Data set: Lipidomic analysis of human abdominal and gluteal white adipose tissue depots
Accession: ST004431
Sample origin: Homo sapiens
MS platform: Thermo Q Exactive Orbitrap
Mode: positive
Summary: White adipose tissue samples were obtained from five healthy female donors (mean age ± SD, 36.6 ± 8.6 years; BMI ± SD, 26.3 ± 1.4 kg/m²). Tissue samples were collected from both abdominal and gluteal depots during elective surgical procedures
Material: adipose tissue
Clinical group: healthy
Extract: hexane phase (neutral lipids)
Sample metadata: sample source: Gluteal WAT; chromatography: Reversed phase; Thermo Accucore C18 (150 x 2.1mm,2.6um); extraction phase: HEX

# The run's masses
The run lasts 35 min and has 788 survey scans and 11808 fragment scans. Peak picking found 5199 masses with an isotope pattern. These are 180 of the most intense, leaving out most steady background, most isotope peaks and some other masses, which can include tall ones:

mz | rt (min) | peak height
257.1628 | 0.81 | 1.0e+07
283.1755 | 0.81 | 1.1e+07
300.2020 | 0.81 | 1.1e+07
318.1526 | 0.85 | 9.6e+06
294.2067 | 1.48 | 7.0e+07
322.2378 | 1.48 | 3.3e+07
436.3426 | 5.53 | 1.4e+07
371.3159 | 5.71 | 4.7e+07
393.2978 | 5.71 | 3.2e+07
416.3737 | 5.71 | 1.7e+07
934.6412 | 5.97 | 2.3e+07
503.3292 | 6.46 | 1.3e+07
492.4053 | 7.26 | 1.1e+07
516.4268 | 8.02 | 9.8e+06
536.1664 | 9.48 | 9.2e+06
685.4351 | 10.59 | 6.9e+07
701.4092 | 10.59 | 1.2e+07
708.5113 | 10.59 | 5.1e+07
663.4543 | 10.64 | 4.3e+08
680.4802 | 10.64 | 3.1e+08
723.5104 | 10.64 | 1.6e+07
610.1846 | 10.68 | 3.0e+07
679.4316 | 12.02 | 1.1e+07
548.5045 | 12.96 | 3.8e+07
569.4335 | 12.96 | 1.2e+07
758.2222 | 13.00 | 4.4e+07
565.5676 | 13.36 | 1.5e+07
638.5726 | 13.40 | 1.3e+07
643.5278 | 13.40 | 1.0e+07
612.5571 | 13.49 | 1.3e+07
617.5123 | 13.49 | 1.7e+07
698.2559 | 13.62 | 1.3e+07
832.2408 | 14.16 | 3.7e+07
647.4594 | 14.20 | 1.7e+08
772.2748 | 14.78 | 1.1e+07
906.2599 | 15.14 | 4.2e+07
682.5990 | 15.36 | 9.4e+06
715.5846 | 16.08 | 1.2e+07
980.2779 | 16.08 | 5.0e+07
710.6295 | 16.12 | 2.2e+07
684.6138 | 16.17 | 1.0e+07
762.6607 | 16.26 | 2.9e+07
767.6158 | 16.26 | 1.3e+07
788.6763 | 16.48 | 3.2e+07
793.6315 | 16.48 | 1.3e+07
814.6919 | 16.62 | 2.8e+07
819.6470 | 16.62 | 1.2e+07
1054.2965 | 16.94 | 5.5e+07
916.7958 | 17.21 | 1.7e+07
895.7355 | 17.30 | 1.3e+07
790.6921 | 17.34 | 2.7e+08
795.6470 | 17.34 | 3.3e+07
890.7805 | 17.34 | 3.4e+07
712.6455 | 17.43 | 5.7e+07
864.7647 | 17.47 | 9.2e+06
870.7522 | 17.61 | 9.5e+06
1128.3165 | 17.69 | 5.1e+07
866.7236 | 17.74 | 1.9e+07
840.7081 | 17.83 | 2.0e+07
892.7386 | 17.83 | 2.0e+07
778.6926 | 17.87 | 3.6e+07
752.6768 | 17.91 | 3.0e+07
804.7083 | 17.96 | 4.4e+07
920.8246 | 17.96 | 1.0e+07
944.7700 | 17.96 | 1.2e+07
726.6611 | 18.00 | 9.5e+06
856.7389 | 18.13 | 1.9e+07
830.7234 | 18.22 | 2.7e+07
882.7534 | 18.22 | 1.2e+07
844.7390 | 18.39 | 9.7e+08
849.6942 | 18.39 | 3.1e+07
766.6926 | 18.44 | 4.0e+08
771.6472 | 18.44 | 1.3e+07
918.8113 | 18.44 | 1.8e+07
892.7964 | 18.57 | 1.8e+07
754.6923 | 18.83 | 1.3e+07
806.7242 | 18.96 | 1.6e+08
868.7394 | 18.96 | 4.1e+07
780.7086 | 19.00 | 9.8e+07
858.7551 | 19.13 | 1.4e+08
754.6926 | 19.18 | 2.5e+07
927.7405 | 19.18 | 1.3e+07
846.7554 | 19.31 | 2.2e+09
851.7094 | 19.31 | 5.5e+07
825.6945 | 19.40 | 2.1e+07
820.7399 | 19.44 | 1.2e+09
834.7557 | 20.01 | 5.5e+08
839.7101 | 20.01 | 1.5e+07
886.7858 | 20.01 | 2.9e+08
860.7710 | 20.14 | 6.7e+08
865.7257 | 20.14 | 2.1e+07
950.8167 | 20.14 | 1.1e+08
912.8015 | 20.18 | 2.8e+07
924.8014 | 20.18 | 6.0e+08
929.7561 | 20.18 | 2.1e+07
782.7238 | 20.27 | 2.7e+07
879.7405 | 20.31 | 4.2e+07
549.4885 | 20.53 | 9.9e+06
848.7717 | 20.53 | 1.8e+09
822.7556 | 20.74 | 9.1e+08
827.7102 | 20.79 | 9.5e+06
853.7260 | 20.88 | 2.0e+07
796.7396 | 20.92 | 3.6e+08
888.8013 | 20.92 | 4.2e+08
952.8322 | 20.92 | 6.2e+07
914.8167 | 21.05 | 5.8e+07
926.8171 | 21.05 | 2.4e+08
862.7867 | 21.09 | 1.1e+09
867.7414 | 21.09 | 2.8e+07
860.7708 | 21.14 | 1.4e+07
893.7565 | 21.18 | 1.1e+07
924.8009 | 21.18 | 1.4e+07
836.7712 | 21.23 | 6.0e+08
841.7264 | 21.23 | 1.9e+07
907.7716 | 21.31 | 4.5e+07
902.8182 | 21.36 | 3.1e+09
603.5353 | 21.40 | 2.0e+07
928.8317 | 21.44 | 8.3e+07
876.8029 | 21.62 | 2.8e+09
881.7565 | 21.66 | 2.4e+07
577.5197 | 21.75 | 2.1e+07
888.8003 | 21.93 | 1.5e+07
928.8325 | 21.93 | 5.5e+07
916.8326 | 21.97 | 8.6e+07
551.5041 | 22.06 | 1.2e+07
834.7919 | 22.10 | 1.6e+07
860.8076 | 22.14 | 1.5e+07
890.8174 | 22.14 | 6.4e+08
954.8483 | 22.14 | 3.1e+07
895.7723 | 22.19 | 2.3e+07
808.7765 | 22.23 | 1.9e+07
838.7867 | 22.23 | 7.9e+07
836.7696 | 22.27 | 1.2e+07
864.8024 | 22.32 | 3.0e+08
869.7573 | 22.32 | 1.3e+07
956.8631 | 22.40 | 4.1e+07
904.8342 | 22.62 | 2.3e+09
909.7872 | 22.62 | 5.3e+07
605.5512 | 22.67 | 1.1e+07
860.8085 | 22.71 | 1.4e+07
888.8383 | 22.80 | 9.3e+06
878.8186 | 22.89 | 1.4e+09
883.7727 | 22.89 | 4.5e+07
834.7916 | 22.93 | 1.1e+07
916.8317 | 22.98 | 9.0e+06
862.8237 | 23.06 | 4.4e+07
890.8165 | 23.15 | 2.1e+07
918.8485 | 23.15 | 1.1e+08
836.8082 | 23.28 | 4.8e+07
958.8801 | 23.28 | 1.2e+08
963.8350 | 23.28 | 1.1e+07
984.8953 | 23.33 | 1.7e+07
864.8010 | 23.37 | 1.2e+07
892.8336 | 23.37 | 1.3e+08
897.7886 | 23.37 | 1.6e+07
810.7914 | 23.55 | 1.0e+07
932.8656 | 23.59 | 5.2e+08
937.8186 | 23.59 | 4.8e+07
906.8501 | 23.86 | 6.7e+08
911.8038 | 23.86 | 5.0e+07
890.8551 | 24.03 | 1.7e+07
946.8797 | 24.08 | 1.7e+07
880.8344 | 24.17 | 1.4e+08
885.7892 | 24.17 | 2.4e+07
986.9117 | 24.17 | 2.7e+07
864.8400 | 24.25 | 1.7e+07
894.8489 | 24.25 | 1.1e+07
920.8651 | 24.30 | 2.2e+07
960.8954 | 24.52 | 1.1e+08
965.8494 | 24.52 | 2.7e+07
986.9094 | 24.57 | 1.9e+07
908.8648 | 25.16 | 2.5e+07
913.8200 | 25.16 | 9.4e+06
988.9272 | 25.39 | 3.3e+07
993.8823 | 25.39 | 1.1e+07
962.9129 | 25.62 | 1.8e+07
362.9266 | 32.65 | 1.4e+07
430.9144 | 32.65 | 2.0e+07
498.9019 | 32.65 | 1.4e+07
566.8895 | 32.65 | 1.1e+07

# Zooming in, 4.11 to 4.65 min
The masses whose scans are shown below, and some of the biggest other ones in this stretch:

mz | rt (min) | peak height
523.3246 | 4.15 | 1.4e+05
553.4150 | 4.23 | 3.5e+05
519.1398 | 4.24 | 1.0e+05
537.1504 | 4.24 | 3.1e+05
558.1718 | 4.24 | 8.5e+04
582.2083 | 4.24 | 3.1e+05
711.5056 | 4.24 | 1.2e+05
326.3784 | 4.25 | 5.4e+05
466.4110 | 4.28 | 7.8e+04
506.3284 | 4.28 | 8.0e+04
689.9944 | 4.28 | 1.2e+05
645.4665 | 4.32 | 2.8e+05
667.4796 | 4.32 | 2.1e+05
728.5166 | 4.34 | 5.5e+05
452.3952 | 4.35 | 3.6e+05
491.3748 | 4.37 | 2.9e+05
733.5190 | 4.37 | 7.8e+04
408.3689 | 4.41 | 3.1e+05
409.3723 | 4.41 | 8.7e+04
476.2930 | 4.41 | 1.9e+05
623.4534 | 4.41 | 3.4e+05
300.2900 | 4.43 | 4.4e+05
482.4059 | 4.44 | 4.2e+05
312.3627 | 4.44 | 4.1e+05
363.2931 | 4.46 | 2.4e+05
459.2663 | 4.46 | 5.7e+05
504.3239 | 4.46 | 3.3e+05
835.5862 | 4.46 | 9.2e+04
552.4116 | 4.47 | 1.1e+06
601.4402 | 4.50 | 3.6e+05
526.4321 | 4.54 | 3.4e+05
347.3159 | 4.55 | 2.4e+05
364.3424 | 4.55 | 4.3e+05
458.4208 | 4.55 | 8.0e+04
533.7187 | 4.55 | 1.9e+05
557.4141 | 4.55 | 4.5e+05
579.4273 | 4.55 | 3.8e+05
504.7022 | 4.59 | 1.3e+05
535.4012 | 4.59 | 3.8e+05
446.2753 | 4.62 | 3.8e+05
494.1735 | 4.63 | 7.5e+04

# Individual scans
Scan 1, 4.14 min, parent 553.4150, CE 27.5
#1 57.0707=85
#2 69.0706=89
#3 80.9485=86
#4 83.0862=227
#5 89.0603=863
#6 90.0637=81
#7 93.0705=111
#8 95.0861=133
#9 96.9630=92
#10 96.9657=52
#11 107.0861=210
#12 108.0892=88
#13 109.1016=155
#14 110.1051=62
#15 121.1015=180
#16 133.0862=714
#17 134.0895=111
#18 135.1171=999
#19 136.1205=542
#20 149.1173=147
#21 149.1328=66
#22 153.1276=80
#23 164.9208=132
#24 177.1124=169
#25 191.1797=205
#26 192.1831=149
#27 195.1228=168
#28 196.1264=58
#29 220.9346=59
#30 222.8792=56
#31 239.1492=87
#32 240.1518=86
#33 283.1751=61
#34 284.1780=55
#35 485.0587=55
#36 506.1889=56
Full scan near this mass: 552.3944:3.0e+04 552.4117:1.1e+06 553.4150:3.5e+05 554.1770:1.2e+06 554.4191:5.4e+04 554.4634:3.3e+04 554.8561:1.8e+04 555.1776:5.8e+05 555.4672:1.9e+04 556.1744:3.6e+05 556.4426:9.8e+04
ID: Small ions: 149.1328 C11H17+, 149.1173 C7H17O3+, 133.0862 C6H13O3+, 109.1016 C8H13+, 107.0861 C8H11+, 95.0861 C7H11+, 93.0705 C7H9+, 89.0603 C4H9O2+, 83.0862 C6H11+, 69.0706 C5H9+, 57.0707 C4H9+.

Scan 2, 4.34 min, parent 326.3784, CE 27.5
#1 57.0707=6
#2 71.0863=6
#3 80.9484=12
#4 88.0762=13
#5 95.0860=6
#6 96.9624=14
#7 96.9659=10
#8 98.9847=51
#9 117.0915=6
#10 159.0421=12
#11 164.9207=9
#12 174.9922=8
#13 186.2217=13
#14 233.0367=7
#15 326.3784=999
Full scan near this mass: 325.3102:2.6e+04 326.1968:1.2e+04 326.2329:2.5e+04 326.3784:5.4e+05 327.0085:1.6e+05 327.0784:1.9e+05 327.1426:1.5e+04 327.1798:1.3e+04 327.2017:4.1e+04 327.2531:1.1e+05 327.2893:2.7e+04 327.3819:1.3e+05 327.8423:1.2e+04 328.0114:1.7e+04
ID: Tentative composition C22H48N+.

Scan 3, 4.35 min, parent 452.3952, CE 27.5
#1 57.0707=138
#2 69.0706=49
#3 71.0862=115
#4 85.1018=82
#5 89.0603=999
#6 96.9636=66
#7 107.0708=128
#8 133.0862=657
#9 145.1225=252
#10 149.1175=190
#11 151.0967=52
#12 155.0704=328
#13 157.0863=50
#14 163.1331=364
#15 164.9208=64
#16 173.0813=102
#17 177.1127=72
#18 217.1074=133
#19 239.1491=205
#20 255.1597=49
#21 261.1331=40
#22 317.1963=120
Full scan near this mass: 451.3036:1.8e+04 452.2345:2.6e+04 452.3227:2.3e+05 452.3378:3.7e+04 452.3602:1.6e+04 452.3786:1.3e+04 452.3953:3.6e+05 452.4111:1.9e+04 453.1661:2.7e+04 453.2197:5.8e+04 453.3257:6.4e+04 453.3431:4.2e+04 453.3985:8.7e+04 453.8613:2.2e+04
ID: C24H54NO6+; most likely C24H50O6 as [M+NH4]+. No structure assigned. Estimated probability 0.79.
Peak assignments:
  57.0707 C4H9+
  69.0706 C5H9+
  71.0862 C5H11+
  85.1018 C6H13+
  107.0708 C4H11O3+
  145.1225 C8H17O2+
  149.1175 C7H17O3+
  151.0967 C6H15O4+
  155.0704 C8H11O3+
  157.0863 C8H13O3+
  163.1331 C8H19O3+
  173.0813 C8H13O4+
  239.1491 C10H23O6+
Structure candidates for C24H50O6 [M+NH4]+, most likely first:
  CCCCCCCCCCCCCCOCCOCCOCCOCCOCCO: 0.30
  CCCCCCCCCCOCCOCCOCCOCCOCCOCCCC: 0.09
  not listed: 0.61

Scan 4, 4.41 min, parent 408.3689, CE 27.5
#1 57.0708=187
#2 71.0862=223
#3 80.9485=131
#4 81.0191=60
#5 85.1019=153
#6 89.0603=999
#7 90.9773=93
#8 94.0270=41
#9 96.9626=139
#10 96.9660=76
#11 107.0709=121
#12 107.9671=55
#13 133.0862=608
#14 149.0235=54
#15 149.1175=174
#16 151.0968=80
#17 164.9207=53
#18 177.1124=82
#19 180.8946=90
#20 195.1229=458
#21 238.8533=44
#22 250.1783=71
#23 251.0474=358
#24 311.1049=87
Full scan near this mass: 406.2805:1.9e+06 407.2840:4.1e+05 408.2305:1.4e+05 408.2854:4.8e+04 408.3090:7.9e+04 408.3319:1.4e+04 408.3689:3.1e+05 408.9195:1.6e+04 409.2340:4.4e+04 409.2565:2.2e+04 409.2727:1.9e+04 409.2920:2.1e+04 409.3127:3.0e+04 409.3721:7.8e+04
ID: Tentative composition C22H50NO5+. Estimated probability 0.64.
Peak assignments:
  57.0708 C4H9+
  71.0862 C5H11+
  85.1019 C6H13+
  107.0709 C4H11O3+
  149.1175 C7H17O3+
  151.0968 C6H15O4+
  195.1229 C8H19O5+
Structure candidates for C22H46O5 [M+NH4]+, most likely first:
  2-[2-[2-(2-tetradecoxyethoxy)ethoxy]ethoxy]ethanol, CCCCCCCCCCCCCCOCCOCCOCCOCCO: 0.39
  CCCCCCCCCCCCC(C)OCCOCCOCCOCCO (in silico): 0.03
  not listed: 0.58

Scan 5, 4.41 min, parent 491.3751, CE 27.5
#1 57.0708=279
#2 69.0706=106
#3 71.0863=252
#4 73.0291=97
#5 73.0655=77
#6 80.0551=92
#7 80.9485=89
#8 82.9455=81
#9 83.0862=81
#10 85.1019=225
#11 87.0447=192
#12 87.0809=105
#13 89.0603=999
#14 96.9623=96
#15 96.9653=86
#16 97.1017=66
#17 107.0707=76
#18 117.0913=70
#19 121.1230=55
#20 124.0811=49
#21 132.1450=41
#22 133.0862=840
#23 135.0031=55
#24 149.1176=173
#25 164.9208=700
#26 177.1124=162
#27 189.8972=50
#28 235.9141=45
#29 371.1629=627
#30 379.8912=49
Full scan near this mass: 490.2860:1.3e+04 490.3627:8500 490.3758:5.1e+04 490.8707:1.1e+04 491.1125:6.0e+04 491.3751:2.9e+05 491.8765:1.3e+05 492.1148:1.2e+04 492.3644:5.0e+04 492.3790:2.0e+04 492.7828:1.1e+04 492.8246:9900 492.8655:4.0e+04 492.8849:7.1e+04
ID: Small ions: 149.1176 C7H17O3+, 133.0862 C6H13O3+, 117.0913 C6H13O2+, 107.0707 C4H11O3+, 97.1017 C7H13+, 89.0603 C4H9O2+, 87.0809 C5H11O+, 87.0447 C4H7O2+, 85.1019 C6H13+, 83.0862 C6H11+, 73.0655 C4H9O+, 73.0291 C3H5O2+, 71.0863 C5H11+, 69.0706 C5H9+.

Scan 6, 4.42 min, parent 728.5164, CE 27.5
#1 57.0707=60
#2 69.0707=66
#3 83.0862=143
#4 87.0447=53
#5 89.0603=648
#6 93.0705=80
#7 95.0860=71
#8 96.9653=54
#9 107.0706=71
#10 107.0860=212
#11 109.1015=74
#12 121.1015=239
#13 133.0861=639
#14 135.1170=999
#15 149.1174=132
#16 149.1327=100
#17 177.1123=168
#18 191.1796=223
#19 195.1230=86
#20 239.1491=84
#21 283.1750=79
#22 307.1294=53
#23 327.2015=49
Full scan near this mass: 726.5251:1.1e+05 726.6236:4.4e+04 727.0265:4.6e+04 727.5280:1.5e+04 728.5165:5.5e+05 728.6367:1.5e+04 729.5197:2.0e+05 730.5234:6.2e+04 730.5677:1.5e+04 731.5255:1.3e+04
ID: Tentative composition C36H74NO13+. This spectrum alone may not be enough to confirm it. Estimated probability 0.81.
Peak assignments:
  57.0707 C4H9+
  69.0707 C5H9+
  83.0862 C6H11+
  87.0447 C4H7O2+
  89.0603 C4H9O2+
  93.0705 C7H9+
  95.0860 C7H11+
  107.0706 C4H11O3+
  107.0860 C8H11+
  109.1015 C8H13+
  133.0861 C6H13O3+
  149.1174 C7H17O3+
  149.1327 C11H17+
  177.1123 C8H17O4+
  191.1796 C14H23+
  195.1230 C8H19O5+
  239.1491 C10H23O6+
Structure candidates for C36H70O13 [M+NH4]+, most likely first:
  CCCCCCCCCC(=O)OCCOCCOCCOCCOCCOCCOCCOCCOCCOCCOC(=O)CCCCC: 0.12
  CCCCC(CC)C(=O)OCCOCCOCCOCCOCCOCCOCCOCCOCCOCCOC(=O)C(CC)CCCC: 0.08
  CCCCCCCC(=O)OCCOCCOCCOCCOCCOCCOCCOCCOCCOCCOC(=O)C(CC)CCCC: 0.04
  not listed: 0.76

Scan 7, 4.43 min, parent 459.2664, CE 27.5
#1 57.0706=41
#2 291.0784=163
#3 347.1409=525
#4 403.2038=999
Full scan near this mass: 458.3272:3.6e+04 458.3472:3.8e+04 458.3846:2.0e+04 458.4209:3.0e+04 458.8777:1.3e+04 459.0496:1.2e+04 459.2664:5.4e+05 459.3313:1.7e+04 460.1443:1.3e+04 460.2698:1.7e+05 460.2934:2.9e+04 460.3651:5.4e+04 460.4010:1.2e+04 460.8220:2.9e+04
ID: Tentative composition C27H40O4P+. Estimated probability 0.54.
Peak assignments:
  57.0706 C4H9+
  291.0784 C15H16O4P+
  347.1409 C19H24O4P+
  403.2038 C23H32O4P+ (loss of C4H8)

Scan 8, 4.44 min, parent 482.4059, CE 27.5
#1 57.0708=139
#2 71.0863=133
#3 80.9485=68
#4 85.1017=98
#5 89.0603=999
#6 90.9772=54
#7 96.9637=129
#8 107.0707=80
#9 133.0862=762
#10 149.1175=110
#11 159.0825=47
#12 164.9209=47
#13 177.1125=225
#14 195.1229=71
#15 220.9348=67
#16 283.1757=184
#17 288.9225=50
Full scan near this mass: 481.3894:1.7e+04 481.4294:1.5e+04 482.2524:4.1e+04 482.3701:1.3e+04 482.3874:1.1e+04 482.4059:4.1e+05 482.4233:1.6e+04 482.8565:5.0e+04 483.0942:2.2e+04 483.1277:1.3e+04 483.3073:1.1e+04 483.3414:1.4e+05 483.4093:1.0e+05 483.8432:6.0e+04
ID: C25H56NO7+; most likely C25H52O7 as [M+NH4]+. No structure assigned. Estimated probability 0.87. Class: Organooxygen compounds.
Peak assignments:
  57.0708 C4H9+
  71.0863 C5H11+
  85.1017 C6H13+
  107.0707 C4H11O3+
  149.1175 C7H17O3+
  195.1229 C8H19O5+
  283.1757 C12H27O7+
Structure candidates for C25H52O7 [M+NH4]+, most likely first:
  CCCCCCCCCCCCCOCCOCCOCCOCCOCCOCCO: 0.15
  CCCCCCCCCCCC(C)OCCOCCOCCOCCOCCOCCO (in silico): 0.08
  not listed: 0.77

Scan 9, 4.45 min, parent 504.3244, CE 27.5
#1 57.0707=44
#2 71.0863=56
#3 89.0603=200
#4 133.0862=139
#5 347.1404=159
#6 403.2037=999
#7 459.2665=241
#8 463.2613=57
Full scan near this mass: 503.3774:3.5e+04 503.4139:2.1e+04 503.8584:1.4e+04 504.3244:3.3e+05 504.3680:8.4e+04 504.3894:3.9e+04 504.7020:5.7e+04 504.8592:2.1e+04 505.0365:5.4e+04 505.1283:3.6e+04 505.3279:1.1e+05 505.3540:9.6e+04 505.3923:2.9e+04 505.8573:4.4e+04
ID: Small ions: 133.0862 C6H13O3+, 89.0603 C4H9O2+, 71.0863 C5H11+.

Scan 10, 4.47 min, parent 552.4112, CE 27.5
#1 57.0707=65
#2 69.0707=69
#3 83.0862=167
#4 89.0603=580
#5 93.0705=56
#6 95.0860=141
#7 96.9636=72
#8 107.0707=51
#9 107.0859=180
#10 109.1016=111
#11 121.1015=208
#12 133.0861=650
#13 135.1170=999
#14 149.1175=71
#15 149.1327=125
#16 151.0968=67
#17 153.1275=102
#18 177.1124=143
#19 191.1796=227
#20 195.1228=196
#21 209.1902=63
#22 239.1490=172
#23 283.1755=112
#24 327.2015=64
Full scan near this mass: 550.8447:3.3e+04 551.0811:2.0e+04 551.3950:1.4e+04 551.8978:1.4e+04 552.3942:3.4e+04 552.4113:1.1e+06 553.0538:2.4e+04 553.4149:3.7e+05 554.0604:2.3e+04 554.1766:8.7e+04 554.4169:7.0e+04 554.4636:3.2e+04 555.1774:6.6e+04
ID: Tentative composition C28H58NO9+. Estimated probability 0.64.
Peak assignments:
  57.0707 C4H9+
  69.0707 C5H9+
  83.0862 C6H11+
  89.0603 C4H9O2+
  93.0705 C7H9+
  95.0860 C7H11+
  107.0707 C4H11O3+
  107.0859 C8H11+
  109.1016 C8H13+
  133.0861 C6H13O3+
  149.1175 C7H17O3+
  149.1327 C11H17+
  151.0968 C6H15O4+
  153.1275 C10H17O+
  177.1124 C8H17O4+
  191.1796 C14H23+
  195.1228 C8H19O5+
  209.1902 C14H25O+
  283.1755 C12H27O7+

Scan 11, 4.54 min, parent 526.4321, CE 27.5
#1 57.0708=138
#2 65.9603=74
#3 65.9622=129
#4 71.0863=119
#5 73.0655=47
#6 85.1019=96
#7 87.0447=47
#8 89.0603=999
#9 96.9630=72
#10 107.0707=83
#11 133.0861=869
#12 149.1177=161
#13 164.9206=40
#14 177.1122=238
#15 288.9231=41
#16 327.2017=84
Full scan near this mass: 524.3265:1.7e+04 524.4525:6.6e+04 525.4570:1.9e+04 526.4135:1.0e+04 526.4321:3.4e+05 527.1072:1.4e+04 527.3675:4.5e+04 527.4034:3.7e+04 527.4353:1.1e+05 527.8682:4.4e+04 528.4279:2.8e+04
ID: C27H60NO8+; most likely C27H56O8 as [M+NH4]+. No structure assigned. Estimated probability 0.86. Class: Organooxygen compounds.
Peak assignments:
  57.0708 C4H9+
  71.0863 C5H11+
  73.0655 C4H9O+
  85.1019 C6H13+
  87.0447 C4H7O2+
  107.0707 C4H11O3+
  149.1177 C7H17O3+
  327.2017 C14H31O8+
Structure candidates for C27H56O8 [M+NH4]+, most likely first:
  CCCCCCCCCCCCCOCCOCCOCCOCCOCCOCCOCCO: 0.13
  CC(C)CCCCCCCCCCOCCOCCOCCOCCOCCOCCOCCO: 0.07
  CCCCCCCCCCCC(C)OCCOCCOCCOCCOCCOCCOCCO (in silico): 0.04
  not listed: 0.76

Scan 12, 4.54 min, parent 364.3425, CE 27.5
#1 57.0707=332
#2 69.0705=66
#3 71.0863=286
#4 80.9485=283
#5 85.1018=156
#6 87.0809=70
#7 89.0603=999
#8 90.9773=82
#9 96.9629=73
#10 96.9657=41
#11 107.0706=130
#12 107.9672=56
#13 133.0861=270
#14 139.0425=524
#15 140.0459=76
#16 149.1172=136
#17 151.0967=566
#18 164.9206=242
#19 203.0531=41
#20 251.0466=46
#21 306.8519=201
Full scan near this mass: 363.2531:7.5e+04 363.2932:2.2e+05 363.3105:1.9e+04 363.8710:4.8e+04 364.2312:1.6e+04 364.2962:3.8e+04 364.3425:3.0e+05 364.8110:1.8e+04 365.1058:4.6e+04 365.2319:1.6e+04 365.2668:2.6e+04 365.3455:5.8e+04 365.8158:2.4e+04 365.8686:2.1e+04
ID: [M+NH4]+ of C20H42O4; a weak lead is 2-[2-(2-tetradecoxyethoxy)ethoxy]ethanol, CCCCCCCCCCCCCCOCCOCCOCCO or something close to it. Estimated probability 0.54.
Peak assignments:
  57.0707 C4H9+
  69.0705 C5H9+
  71.0863 C5H11+
  85.1018 C6H13+
  87.0809 C5H11O+
  107.0706 C4H11O3+
  149.1172 C7H17O3+
  151.0967 C6H15O4+

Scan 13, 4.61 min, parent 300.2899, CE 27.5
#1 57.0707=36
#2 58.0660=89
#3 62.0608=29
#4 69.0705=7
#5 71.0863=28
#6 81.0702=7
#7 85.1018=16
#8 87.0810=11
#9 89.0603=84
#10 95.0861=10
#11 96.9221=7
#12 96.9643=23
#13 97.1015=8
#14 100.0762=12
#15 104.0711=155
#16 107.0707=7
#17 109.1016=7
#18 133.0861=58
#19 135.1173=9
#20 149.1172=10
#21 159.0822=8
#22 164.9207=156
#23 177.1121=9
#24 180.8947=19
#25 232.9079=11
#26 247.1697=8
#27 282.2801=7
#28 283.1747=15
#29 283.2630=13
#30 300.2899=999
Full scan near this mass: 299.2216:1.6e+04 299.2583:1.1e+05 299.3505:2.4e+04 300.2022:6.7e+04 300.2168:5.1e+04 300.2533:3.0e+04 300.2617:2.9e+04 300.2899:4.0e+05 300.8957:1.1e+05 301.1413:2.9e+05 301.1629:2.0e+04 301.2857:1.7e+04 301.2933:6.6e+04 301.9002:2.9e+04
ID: Ion formula C18H38NO2+; adduct and structure open. Estimated probability 0.99.
Peak assignments:
  57.0707 C4H9+
  58.0660 C3H8N+
  62.0608 C2H8NO+
  69.0705 C5H9+
  71.0863 C5H11+
  81.0702 C6H9+
  85.1018 C6H13+
  87.0810 C5H11O+
  95.0861 C7H11+
  97.1015 C7H13+
  100.0762 C5H10NO+
  104.0711 C4H10NO2+
  109.1016 C8H13+
  282.2801 C18H36NO+ (loss of H2O)
  300.2899 C18H38NO2+ precursor

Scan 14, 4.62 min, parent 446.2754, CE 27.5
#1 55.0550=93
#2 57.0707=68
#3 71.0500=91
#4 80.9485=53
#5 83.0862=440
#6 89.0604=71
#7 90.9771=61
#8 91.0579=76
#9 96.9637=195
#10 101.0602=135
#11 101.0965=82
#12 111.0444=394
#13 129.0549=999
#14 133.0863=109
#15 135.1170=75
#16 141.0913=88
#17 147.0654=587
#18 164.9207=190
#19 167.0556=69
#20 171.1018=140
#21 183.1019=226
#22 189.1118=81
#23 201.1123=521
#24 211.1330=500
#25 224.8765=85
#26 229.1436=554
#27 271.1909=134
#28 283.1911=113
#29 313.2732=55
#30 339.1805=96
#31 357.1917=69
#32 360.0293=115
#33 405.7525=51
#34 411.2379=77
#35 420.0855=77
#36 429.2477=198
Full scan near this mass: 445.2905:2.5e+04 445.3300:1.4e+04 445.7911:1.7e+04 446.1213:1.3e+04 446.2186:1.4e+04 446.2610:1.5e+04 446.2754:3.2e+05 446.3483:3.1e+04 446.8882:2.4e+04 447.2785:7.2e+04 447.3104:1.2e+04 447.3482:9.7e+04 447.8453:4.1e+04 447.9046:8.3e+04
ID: C22H40NO8+; most likely C22H36O8 as [M+NH4]+. No structure assigned. Estimated probability 0.90.
Peak assignments:
  55.0550 C4H7+
  57.0707 C4H9+
  71.0500 C4H7O+
  83.0862 C6H11+
  89.0604 C4H9O2+
  101.0602 C5H9O2+
  101.0965 C6H13O+
  111.0444 C6H7O2+
  129.0549 C6H9O3+
  133.0863 C6H13O3+
  141.0913 C8H13O2+
  147.0654 C6H11O4+
  167.0556 C5H11O6+
  171.1018 C9H15O3+
  183.1019 C10H15O3+
  201.1123 C10H17O4+
  211.1330 C12H19O3+
  229.1436 C12H21O4+
  271.1909 C15H27O4+
  283.1911 C16H27O4+
  357.1917 C18H29O7+ (loss of C4H11NO)
Structure candidates for C22H36O8 [M+NH4]+, most likely first:
  O=C1CCCCC(=O)OCCCCOC(=O)CCCCC(=O)OCCCCCCO1 (in silico): 0.09
  CC1(C)COC(=O)CCCCC(=O)OCC(C)(C)COC(=O)CCCCC(=O)OC1: 0.04
  O=C1CCCCCCC(=O)OCCCCOC(=O)CCCCC(=O)OCCCCO1 (in silico): 0.03
  not listed: 0.84

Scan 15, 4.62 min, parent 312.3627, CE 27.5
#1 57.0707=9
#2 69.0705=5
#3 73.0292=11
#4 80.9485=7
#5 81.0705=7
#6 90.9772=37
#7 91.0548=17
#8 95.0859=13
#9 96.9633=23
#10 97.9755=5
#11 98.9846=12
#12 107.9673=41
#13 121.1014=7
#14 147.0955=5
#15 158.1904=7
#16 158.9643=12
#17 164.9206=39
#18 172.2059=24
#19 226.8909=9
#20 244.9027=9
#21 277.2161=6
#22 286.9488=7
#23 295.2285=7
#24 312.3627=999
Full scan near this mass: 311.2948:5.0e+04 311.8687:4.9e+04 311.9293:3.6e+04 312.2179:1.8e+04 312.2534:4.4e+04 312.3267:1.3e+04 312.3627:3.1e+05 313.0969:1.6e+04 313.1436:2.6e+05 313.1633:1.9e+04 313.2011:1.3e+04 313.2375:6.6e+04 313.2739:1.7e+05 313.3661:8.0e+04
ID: Small ions: 95.0859 C7H11+, 91.0548 C7H7+, 81.0705 C6H9+, 73.0292 C3H5O2+, 69.0705 C5H9+, 57.0707 C4H9+.

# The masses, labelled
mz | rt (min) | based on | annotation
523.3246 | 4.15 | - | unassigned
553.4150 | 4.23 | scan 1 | unassigned
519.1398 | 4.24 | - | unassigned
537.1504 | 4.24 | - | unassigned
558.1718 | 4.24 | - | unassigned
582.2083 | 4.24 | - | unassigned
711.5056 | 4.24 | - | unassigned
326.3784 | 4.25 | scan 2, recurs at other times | tentatively C22H48N+ (perhaps background, or a peak's tail)
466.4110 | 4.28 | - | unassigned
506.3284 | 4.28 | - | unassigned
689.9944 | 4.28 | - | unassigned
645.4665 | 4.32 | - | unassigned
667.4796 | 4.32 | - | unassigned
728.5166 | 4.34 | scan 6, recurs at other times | tentatively C36H74NO13+ (perhaps background, or a peak's tail)
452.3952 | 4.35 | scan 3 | probably C24H50O6 [M+NH4]+
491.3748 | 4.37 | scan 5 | unassigned
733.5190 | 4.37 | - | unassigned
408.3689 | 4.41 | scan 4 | tentatively C22H50NO5+
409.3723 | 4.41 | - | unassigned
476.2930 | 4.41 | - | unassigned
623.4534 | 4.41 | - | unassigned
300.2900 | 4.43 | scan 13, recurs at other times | C18H38NO2+ (perhaps background, or a peak's tail)
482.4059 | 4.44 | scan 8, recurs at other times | probably C25H52O7 [M+NH4]+ (perhaps background, or a peak's tail)
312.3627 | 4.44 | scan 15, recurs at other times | unassigned (perhaps background, or a peak's tail)
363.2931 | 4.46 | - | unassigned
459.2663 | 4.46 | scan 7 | tentatively C27H40O4P+
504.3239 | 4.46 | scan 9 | unassigned
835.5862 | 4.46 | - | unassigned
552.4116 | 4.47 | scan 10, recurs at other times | tentatively C28H58NO9+ (perhaps background, or a peak's tail)
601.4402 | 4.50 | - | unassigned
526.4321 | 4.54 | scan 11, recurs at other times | probably C27H56O8 [M+NH4]+ (perhaps background, or a peak's tail)
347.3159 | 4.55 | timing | probably [M+H]+ of the molecule that gives 364.3424 (tentatively 2-[2-(2-tetradecoxyethoxy)ethoxy]ethanol or an isomer), usually a lab contaminant
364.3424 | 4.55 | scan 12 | tentatively 2-[2-(2-tetradecoxyethoxy)ethoxy]ethanol or an isomer, C20H42O4 [M+NH4]+, usually a lab contaminant
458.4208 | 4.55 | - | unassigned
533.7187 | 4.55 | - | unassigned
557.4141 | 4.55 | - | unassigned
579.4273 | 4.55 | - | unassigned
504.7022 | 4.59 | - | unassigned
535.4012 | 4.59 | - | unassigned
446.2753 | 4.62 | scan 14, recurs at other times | probably C22H36O8 [M+NH4]+ (perhaps background, or a peak's tail)
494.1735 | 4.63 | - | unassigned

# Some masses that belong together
- At 4.55 min, 2 masses probably come from one molecule, tentatively 2-[2-(2-tetradecoxyethoxy)ethoxy]ethanol or an isomer (C20H42O4), usually a lab contaminant: 364.3424 [M+NH4]+ and 347.3159 [M+H]+.